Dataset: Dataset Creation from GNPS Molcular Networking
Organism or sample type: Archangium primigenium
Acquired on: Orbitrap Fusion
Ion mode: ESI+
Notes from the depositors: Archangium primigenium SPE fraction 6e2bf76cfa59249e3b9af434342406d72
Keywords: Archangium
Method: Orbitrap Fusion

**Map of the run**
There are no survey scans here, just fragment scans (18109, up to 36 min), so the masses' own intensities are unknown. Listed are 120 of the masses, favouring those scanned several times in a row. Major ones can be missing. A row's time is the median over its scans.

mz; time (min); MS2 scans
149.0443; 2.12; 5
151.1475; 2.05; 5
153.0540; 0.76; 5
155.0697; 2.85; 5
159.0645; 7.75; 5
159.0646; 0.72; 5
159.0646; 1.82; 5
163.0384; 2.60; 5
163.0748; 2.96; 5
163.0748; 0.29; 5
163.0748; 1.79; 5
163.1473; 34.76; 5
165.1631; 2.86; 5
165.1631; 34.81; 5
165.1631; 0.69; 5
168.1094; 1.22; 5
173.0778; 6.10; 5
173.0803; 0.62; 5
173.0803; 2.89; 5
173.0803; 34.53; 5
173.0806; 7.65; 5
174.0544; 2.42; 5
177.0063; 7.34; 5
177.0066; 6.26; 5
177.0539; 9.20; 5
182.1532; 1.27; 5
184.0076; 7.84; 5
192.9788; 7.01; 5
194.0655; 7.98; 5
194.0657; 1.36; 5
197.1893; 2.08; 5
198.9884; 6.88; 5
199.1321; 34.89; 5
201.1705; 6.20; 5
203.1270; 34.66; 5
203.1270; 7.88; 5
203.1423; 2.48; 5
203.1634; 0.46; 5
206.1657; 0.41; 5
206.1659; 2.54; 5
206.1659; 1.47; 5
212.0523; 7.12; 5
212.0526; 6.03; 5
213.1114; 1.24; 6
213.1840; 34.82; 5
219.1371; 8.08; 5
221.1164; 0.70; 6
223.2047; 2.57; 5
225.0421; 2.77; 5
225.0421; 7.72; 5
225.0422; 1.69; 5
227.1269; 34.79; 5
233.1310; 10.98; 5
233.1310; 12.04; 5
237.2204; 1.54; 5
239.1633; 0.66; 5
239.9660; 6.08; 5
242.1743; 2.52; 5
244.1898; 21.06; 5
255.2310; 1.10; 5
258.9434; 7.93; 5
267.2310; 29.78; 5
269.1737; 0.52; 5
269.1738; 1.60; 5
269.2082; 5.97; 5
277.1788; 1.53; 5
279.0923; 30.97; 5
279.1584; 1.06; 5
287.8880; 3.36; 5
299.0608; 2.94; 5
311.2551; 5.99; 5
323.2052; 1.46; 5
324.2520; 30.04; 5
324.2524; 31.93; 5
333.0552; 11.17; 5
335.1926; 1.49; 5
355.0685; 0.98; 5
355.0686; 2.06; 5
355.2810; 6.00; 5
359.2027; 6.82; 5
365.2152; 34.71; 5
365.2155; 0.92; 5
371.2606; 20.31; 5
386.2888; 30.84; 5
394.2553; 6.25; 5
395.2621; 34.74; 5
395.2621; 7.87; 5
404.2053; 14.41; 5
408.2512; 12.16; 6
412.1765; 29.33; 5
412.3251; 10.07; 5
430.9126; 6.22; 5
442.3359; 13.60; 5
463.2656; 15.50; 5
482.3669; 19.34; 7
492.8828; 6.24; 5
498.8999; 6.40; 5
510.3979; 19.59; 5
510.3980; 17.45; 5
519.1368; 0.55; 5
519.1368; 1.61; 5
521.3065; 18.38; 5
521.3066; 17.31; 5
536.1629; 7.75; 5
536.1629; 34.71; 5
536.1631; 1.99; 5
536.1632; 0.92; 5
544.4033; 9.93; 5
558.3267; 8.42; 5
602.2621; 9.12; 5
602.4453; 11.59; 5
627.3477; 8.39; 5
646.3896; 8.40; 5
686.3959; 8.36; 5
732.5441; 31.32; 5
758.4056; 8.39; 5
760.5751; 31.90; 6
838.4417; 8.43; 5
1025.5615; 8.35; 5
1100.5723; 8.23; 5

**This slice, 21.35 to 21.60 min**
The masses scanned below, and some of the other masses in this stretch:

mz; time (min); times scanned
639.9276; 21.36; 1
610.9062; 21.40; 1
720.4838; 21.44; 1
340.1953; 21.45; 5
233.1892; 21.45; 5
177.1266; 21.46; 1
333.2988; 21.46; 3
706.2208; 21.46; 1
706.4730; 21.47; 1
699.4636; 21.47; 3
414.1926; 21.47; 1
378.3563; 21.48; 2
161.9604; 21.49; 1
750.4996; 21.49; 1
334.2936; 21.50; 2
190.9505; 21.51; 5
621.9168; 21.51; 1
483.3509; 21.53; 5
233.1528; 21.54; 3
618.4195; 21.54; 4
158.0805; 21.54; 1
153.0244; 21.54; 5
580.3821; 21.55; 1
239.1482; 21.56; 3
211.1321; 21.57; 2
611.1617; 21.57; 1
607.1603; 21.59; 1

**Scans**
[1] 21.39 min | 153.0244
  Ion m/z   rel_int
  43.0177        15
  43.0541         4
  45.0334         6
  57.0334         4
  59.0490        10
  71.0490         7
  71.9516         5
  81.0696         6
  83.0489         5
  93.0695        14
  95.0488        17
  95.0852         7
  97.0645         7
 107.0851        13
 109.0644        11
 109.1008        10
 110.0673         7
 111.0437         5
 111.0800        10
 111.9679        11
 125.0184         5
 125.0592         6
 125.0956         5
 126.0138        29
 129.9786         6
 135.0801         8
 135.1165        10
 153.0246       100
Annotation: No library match. Formula: undetermined. Neutral losses: HCN to 126.0138.

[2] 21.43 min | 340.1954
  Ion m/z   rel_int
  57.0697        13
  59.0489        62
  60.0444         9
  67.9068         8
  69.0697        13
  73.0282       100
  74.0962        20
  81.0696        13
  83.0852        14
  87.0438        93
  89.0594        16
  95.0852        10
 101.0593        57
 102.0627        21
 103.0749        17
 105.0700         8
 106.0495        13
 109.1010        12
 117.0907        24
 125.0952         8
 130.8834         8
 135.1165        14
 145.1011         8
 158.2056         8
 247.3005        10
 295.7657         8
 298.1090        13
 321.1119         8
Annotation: Ion C14H30NO8+, likely [M+NH4]+ of C14H26O8; structure open.
Assigned peaks:
- 57.0697 = C4H9+
- 59.0489 = C3H7O+
- 69.0697 = C5H9+
- 73.0282 = C3H5O2+
- 81.0696 = C6H9+
- 83.0852 = C6H11+
- 87.0438 = C4H7O2+
- 89.0594 = C4H9O2+
- 95.0852 = C7H11+
- 101.0593 = C5H9O2+
- 103.0749 = C5H11O2+
- 105.0700 = C8H9+
- 109.1010 = C8H13+
- 117.0907 = C6H13O2+
- 125.0952 = C8H13O+
- 135.1165 = C10H15+
- 145.1011 = C11H13+

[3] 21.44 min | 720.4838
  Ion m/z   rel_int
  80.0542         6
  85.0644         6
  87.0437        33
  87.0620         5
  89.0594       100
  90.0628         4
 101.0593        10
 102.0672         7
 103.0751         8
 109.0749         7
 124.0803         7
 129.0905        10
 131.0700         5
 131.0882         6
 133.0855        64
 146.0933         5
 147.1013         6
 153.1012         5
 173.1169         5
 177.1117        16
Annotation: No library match. Formula: undetermined. By mass alone: 147.1013 C7H15O3+, 129.0905 C7H13O2+, 103.0751 C5H11O2+, 101.0593 C5H9O2+, 89.0594 C4H9O2+, 87.0437 C4H7O2+, 85.0644 C5H9O+.

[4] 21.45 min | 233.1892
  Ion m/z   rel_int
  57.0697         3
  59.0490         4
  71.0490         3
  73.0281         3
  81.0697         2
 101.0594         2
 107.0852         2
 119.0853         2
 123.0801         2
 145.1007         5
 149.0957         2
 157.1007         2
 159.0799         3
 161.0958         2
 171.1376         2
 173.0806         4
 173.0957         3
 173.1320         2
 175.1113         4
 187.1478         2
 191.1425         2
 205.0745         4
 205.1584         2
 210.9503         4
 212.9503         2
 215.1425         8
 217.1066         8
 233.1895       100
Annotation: Tentative composition C16H25O+. This scan alone may not settle the call.
Assigned peaks:
- 57.0697 = C4H9+
- 59.0490 = C3H7O+
- 71.0490 = C4H7O+
- 81.0697 = C6H9+
- 107.0852 = C8H11+
- 119.0853 = C9H11+
- 123.0801 = C8H11O+
- 145.1007 = C11H13+ (loss of C5H12O)
- 149.0957 = C10H13O+ (loss of C6H12)
- 161.0958 = C11H13O+ (loss of C5H12)
- 173.1320 = C13H17+ (loss of C3H8O)
- 175.1113 = C12H15O+ (loss of C4H10)
- 187.1478 = C14H19+ (loss of C2H6O)
- 191.1425 = C13H19O+ (loss of C3H6)
- 205.1584 = C14H21O+ (loss of C2H4)
- 233.1895 = C16H25O+ precursor

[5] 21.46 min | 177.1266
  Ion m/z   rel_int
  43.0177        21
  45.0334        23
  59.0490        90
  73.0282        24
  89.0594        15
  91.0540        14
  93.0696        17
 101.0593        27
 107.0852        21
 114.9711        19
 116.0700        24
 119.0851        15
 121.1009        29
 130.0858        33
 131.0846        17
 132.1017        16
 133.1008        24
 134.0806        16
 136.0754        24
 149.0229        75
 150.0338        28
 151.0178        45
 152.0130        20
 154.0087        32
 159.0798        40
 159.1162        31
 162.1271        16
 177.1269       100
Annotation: Ion C12H17O+, likely [M+H]+ of C12H16O; structure open.

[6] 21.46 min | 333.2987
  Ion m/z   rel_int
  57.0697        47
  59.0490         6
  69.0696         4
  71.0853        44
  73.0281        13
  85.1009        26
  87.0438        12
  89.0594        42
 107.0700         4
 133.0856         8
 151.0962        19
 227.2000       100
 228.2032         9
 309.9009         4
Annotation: The ion is C19H41O4+.
Assigned peaks:
- 57.0697 = C4H9+
- 59.0490 = C3H7O+
- 69.0696 = C5H9+
- 71.0853 = C5H11+
- 73.0281 = C3H5O2+
- 85.1009 = C6H13+
- 87.0438 = C4H7O2+
- 107.0700 = C4H11O3+
- 151.0962 = C6H15O4+

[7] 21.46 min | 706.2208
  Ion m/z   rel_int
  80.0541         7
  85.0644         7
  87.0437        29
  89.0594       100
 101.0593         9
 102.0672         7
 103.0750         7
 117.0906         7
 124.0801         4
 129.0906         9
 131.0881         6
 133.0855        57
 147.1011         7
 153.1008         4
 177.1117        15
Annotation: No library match. Formula: undetermined. By mass alone: 147.1011 C7H15O3+, 129.0906 C7H13O2+, 117.0906 C6H13O2+, 103.0750 C5H11O2+, 101.0593 C5H9O2+, 89.0594 C4H9O2+, 87.0437 C4H7O2+, 85.0644 C5H9O+.

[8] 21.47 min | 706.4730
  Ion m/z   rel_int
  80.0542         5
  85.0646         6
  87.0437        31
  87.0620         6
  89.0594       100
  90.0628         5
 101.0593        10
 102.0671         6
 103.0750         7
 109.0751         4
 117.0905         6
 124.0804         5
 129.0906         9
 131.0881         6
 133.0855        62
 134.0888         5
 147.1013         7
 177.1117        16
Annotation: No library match. Formula candidates: C36H68NO12+ 0.08. By mass alone: 147.1013 C7H15O3+, 129.0906 C7H13O2+, 117.0905 C6H13O2+, 103.0750 C5H11O2+, 101.0593 C5H9O2+, 89.0594 C4H9O2+, 87.0437 C4H7O2+, 85.0646 C5H9O+.

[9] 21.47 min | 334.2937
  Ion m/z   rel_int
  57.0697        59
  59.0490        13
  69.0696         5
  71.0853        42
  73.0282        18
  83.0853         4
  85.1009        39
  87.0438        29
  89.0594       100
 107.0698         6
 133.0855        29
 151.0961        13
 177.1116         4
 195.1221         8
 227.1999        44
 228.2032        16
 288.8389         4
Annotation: Tentative composition C18H40NO4+.
Assigned peaks:
- 57.0697 = C4H9+
- 59.0490 = C3H7O+
- 69.0696 = C5H9+
- 71.0853 = C5H11+
- 73.0282 = C3H5O2+
- 83.0853 = C6H11+
- 85.1009 = C6H13+
- 87.0438 = C4H7O2+
- 107.0698 = C4H11O3+
- 151.0961 = C6H15O4+
Candidates for C18H36O4 [M+NH4]+, with the chance of each:
- 2-[2-(2-dodec-1-enoxyethoxy)ethoxy]ethanol, CCCCCCCCCCC=COCCOCCOCCO 25%
- something else 75%

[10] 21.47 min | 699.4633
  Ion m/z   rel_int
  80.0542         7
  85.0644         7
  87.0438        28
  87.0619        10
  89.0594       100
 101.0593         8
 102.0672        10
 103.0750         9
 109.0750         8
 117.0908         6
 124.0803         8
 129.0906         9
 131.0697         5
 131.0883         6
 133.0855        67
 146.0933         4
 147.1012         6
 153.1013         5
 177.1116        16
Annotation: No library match. Formula candidates: C38H67O11+ 0.09. By mass alone: 147.1012 C7H15O3+, 131.0697 C6H11O3+, 129.0906 C7H13O2+, 117.0908 C6H13O2+, 103.0750 C5H11O2+, 101.0593 C5H9O2+, 89.0594 C4H9O2+, 87.0438 C4H7O2+, 85.0644 C5H9O+.

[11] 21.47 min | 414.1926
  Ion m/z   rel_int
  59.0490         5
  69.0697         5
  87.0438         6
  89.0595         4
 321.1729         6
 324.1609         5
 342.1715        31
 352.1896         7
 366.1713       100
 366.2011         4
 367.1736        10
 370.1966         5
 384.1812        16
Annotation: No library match. Formula: undetermined. Neutral losses: CH2O to 384.1812. By mass alone: 87.0438 C4H7O2+, 59.0490 C3H7O+.

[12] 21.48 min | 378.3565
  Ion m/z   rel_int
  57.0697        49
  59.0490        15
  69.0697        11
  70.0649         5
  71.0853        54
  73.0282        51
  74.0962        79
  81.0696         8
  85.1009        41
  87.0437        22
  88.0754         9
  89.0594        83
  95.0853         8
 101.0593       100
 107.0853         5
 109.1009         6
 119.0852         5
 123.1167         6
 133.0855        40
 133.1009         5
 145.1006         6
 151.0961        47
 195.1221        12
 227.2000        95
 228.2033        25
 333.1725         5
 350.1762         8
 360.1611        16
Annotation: Tentative composition C21H48NO4+.
Assigned peaks:
- 57.0697 = C4H9+
- 59.0490 = C3H7O+
- 69.0697 = C5H9+
- 71.0853 = C5H11+
- 73.0282 = C3H5O2+
- 81.0696 = C6H9+
- 85.1009 = C6H13+
- 87.0437 = C4H7O2+
- 95.0853 = C7H11+
- 101.0593 = C5H9O2+
- 107.0853 = C8H11+
- 109.1009 = C8H13+
- 119.0852 = C9H11+
- 123.1167 = C9H15+
- 151.0961 = C6H15O4+

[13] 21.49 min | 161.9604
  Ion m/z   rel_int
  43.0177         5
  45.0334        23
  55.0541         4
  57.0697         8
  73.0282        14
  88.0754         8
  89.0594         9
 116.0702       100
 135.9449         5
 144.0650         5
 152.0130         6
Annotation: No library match. Formula: undetermined.

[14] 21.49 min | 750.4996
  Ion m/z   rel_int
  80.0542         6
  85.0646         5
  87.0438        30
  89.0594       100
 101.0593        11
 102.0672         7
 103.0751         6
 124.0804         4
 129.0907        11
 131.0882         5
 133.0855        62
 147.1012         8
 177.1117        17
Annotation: Tentative composition C38H72NO13+. This spectrum alone may not be enough to confirm it.
Assigned peaks:
- 85.0646 = C5H9O+
- 87.0438 = C4H7O2+
- 89.0594 = C4H9O2+
- 101.0593 = C5H9O2+
- 103.0751 = C5H11O2+
- 129.0907 = C7H13O2+
- 147.1012 = C7H15O3+
- 177.1117 = C8H17O4+
Candidates for C38H68O13 [M+NH4]+, with the chance of each:
- CCCCCCCCCc1ccc(OCCOCCOCCOCCOCCOCCOCCOCCOCCOCCOCCC(=O)O)cc1 12%
- CCCCCCCCCc1ccc(OCCOCCOCCOCCOCCOCCOCCOCCOCCOCCOCC(=O)OC)cc1 3%
- something else 85%

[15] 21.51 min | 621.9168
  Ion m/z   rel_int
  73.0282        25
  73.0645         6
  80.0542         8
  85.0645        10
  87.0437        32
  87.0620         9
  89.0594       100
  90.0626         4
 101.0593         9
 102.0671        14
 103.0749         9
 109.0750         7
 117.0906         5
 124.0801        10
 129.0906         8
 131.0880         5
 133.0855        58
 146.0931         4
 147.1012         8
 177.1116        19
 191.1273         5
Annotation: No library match. Formula: undetermined. By mass alone: 147.1012 C7H15O3+, 129.0906 C7H13O2+, 103.0749 C5H11O2+, 101.0593 C5H9O2+, 89.0594 C4H9O2+, 87.0437 C4H7O2+, 85.0645 C5H9O+, 73.0645 C4H9O+, 73.0282 C3H5O2+.

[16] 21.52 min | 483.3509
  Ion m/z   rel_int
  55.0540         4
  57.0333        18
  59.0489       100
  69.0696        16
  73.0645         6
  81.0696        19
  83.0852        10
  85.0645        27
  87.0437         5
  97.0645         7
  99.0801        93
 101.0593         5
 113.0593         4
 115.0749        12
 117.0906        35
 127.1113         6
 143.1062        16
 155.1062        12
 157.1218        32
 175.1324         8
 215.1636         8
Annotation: [M+H]+ of C24H50O9; probably PPG (8), CC(O)COC(C)COC(C)COC(C)COC(C)COC(C)COC(C)COC(C)CO or a near isomer. Likely class: Organooxygen compounds.
Assigned peaks:
- 55.0540 = C4H7+
- 57.0333 = C3H5O+
- 59.0489 = C3H7O+
- 69.0696 = C5H9+
- 73.0645 = C4H9O+
- 81.0696 = C6H9+
- 83.0852 = C6H11+
- 85.0645 = C5H9O+
- 87.0437 = C4H7O2+
- 97.0645 = C6H9O+
- 99.0801 = C6H11O+
- 101.0593 = C5H9O2+
- 113.0593 = C6H9O2+
- 115.0749 = C6H11O2+
- 117.0906 = C6H13O2+
- 127.1113 = C8H15O+
- 143.1062 = C8H15O2+
- 155.1062 = C9H15O2+
- 157.1218 = C9H17O2+
- 175.1324 = C9H19O3+
- 215.1636 = C12H23O3+

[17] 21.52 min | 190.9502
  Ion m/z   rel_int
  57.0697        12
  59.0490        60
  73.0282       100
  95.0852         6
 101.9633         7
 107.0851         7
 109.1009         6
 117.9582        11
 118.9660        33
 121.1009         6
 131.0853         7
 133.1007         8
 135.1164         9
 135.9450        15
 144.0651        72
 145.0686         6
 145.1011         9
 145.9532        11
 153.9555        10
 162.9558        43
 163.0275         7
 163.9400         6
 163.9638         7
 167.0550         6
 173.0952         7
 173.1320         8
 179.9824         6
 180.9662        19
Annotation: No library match. Formula: undetermined. Neutral losses: CO to 162.9558.

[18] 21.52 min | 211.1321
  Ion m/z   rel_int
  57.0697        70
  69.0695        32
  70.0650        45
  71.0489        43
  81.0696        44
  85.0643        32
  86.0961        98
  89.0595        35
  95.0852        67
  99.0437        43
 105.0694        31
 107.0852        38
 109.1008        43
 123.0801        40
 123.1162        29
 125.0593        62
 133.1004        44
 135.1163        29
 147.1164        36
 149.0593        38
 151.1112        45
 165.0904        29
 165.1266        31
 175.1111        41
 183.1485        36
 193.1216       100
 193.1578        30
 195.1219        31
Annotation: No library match. Formula: undetermined. Neutral losses: H2O to 193.1216, 2 H2O to 175.1111, C2H4O2 to 151.1112, CH2O2 + H2O to 147.1164. By mass alone: 165.1266 C11H17O+, 165.0904 C10H13O2+, 151.1112 C10H15O+, 147.1164 C11H15+, 135.1163 C10H15+, 125.0593 C7H9O2+, 123.1162 C9H15+, 123.0801 C8H11O+, 109.1008 C8H13+, 107.0852 C8H11+, 105.0694 C8H9+, 99.0437 C5H7O2+, 95.0852 C7H11+, 89.0595 C4H9O2+, 86.0961 C5H12N+, 85.0643 C5H9O+, 81.0696 C6H9+, 71.0489 C4H7O+, 69.0695 C5H9+, 57.0697 C4H9+.

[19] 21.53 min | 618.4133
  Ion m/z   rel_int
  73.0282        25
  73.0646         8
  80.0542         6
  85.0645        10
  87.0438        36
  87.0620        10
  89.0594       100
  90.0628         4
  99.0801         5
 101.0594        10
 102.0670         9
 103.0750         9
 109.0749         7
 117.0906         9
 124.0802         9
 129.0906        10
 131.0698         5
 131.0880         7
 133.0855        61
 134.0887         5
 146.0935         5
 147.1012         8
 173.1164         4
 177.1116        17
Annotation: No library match. Formula: undetermined. By mass alone: 147.1012 C7H15O3+, 129.0906 C7H13O2+, 117.0906 C6H13O2+, 103.0750 C5H11O2+, 101.0594 C5H9O2+, 99.0801 C6H11O+, 89.0594 C4H9O2+, 87.0438 C4H7O2+, 85.0645 C5H9O+, 73.0646 C4H9O+, 73.0282 C3H5O2+.

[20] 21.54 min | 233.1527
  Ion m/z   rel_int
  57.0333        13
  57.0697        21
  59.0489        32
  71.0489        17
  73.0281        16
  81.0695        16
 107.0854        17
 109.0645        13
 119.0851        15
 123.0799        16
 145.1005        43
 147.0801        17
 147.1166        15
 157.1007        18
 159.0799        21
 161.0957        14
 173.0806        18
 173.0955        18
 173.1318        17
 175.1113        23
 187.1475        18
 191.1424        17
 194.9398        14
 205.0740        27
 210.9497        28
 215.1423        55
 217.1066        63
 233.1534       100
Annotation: The ion is C15H21O2+.
Assigned peaks:
- 57.0333 = C3H5O+
- 57.0697 = C4H9+
- 59.0489 = C3H7O+
- 71.0489 = C4H7O+
- 73.0281 = C3H5O2+
- 81.0695 = C6H9+
- 107.0854 = C8H11+
- 109.0645 = C7H9O+
- 119.0851 = C9H11+
- 123.0799 = C8H11O+
- 145.1005 = C11H13+ (loss of C4H8O2)
- 147.0801 = C10H11O+ (loss of C5H10O)
- 147.1166 = C11H15+ (loss of C4H6O2)
- 157.1007 = C12H13+ (loss of C3H8O2)
- 159.0799 = C11H11O+ (loss of C4H10O)
- 161.0957 = C11H13O+ (loss of C4H8O)
- 173.0955 = C12H13O+ (loss of C3H8O)
- 173.1318 = C13H17+ (loss of C2H4O2)
- 175.1113 = C12H15O+ (loss of C3H6O)
- 187.1475 = C14H19+ (loss of CH2O2)
- 191.1424 = C13H19O+ (loss of C2H2O)
- 215.1423 = C15H19O+ (loss of H2O)
- 233.1534 = C15H21O2+ precursor

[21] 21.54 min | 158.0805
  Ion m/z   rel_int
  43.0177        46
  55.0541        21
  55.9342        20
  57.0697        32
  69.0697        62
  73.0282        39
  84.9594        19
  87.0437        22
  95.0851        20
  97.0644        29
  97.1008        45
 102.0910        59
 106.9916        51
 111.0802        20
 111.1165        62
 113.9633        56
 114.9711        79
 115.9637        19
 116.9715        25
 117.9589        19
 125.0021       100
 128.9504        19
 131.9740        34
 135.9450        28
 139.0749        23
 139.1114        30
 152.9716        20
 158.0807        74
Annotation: Tentative composition C7H12NO3+. This spectrum alone may not be enough to confirm it.

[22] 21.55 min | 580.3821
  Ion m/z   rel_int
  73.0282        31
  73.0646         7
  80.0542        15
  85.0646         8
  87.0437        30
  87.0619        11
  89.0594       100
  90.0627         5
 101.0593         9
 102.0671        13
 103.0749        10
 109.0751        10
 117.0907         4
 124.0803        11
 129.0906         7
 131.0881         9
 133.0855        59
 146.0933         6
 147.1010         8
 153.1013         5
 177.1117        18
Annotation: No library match. Formula candidates: C32H54NO8+ 0.48. By mass alone: 147.1010 C7H15O3+, 129.0906 C7H13O2+, 103.0749 C5H11O2+, 101.0593 C5H9O2+, 89.0594 C4H9O2+, 87.0437 C4H7O2+, 85.0646 C5H9O+, 73.0646 C4H9O+, 73.0282 C3H5O2+.

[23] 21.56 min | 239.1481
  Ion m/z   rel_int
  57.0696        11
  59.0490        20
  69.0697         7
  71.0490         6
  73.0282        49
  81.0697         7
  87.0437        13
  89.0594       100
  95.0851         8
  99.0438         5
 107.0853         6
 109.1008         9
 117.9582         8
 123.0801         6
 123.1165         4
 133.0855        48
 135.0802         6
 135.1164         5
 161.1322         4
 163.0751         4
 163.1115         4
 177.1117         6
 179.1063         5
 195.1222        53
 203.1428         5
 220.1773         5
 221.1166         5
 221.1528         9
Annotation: [M+H]+ of C10H22O6; a weak lead is pentaethylene glycol, OCCOCCOCCOCCOCCO or something close to it. Likely class: Organooxygen compounds.
Assigned peaks:
- 57.0696 = C4H9+
- 59.0490 = C3H7O+
- 69.0697 = C5H9+
- 71.0490 = C4H7O+
- 73.0282 = C3H5O2+
- 81.0697 = C6H9+
- 87.0437 = C4H7O2+
- 89.0594 = C4H9O2+
- 95.0851 = C7H11+
- 99.0438 = C5H7O2+
- 107.0853 = C8H11+
- 109.1008 = C8H13+
- 123.0801 = C8H11O+
- 123.1165 = C9H15+
- 135.0802 = C9H11O+
- 177.1117 = C8H17O4+ (loss of C2H6O2)
- 195.1222 = C8H19O5+ (loss of C2H4O)
Candidates for C10H22O6 [M+H]+, with the chance of each:
- pentaethylene glycol, OCCOCCOCCOCCOCCO 42%
- something else 58%

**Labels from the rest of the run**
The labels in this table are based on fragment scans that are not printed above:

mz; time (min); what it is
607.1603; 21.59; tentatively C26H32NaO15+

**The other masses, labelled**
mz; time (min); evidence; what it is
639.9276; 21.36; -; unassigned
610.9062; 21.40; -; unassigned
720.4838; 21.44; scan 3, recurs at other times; unassigned (perhaps background, or a peak's tail)
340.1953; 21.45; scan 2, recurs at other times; probably C14H26O8 [M+NH4]+ (perhaps background, or a peak's tail)
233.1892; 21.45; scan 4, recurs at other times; tentatively C16H25O+ (perhaps background, or a peak's tail)
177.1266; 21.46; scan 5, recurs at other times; probably C12H16O [M+H]+ (perhaps background, or a peak's tail)
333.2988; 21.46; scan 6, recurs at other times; C19H41O4+ (perhaps background, or a peak's tail)
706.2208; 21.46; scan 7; unassigned
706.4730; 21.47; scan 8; unassigned
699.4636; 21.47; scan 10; unassigned
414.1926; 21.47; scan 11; unassigned
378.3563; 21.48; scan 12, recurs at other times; tentatively C21H48NO4+ (perhaps background, or a peak's tail)
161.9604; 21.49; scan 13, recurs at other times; unassigned (perhaps background, or a peak's tail)
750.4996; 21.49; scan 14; tentatively C38H72NO13+
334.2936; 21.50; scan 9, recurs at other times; tentatively C18H40NO4+ (perhaps background, or a peak's tail)
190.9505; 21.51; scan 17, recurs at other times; unassigned (perhaps background, or a peak's tail)
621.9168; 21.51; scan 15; unassigned
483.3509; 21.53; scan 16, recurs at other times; likely PPG (8) or an isomer, C24H50O9 [M+H]+, usually a lab contaminant (perhaps background, or a peak's tail)
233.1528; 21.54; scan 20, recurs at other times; C15H21O2+ (perhaps background, or a peak's tail)
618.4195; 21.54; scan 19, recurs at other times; unassigned (perhaps background, or a peak's tail)
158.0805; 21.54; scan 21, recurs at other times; tentatively C7H12NO3+ (perhaps background, or a peak's tail)
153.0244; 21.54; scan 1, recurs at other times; unassigned (perhaps background, or a peak's tail)
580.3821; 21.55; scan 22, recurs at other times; unassigned (perhaps background, or a peak's tail)
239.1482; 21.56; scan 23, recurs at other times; tentatively pentaethylene glycol or an isomer, C10H22O6 [M+H]+, usually a lab contaminant (perhaps background, or a peak's tail)
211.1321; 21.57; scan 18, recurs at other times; unassigned (perhaps background, or a peak's tail)
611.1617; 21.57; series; likely an ethoxylated polymer, in a series 44.026 Da apart in neutral mass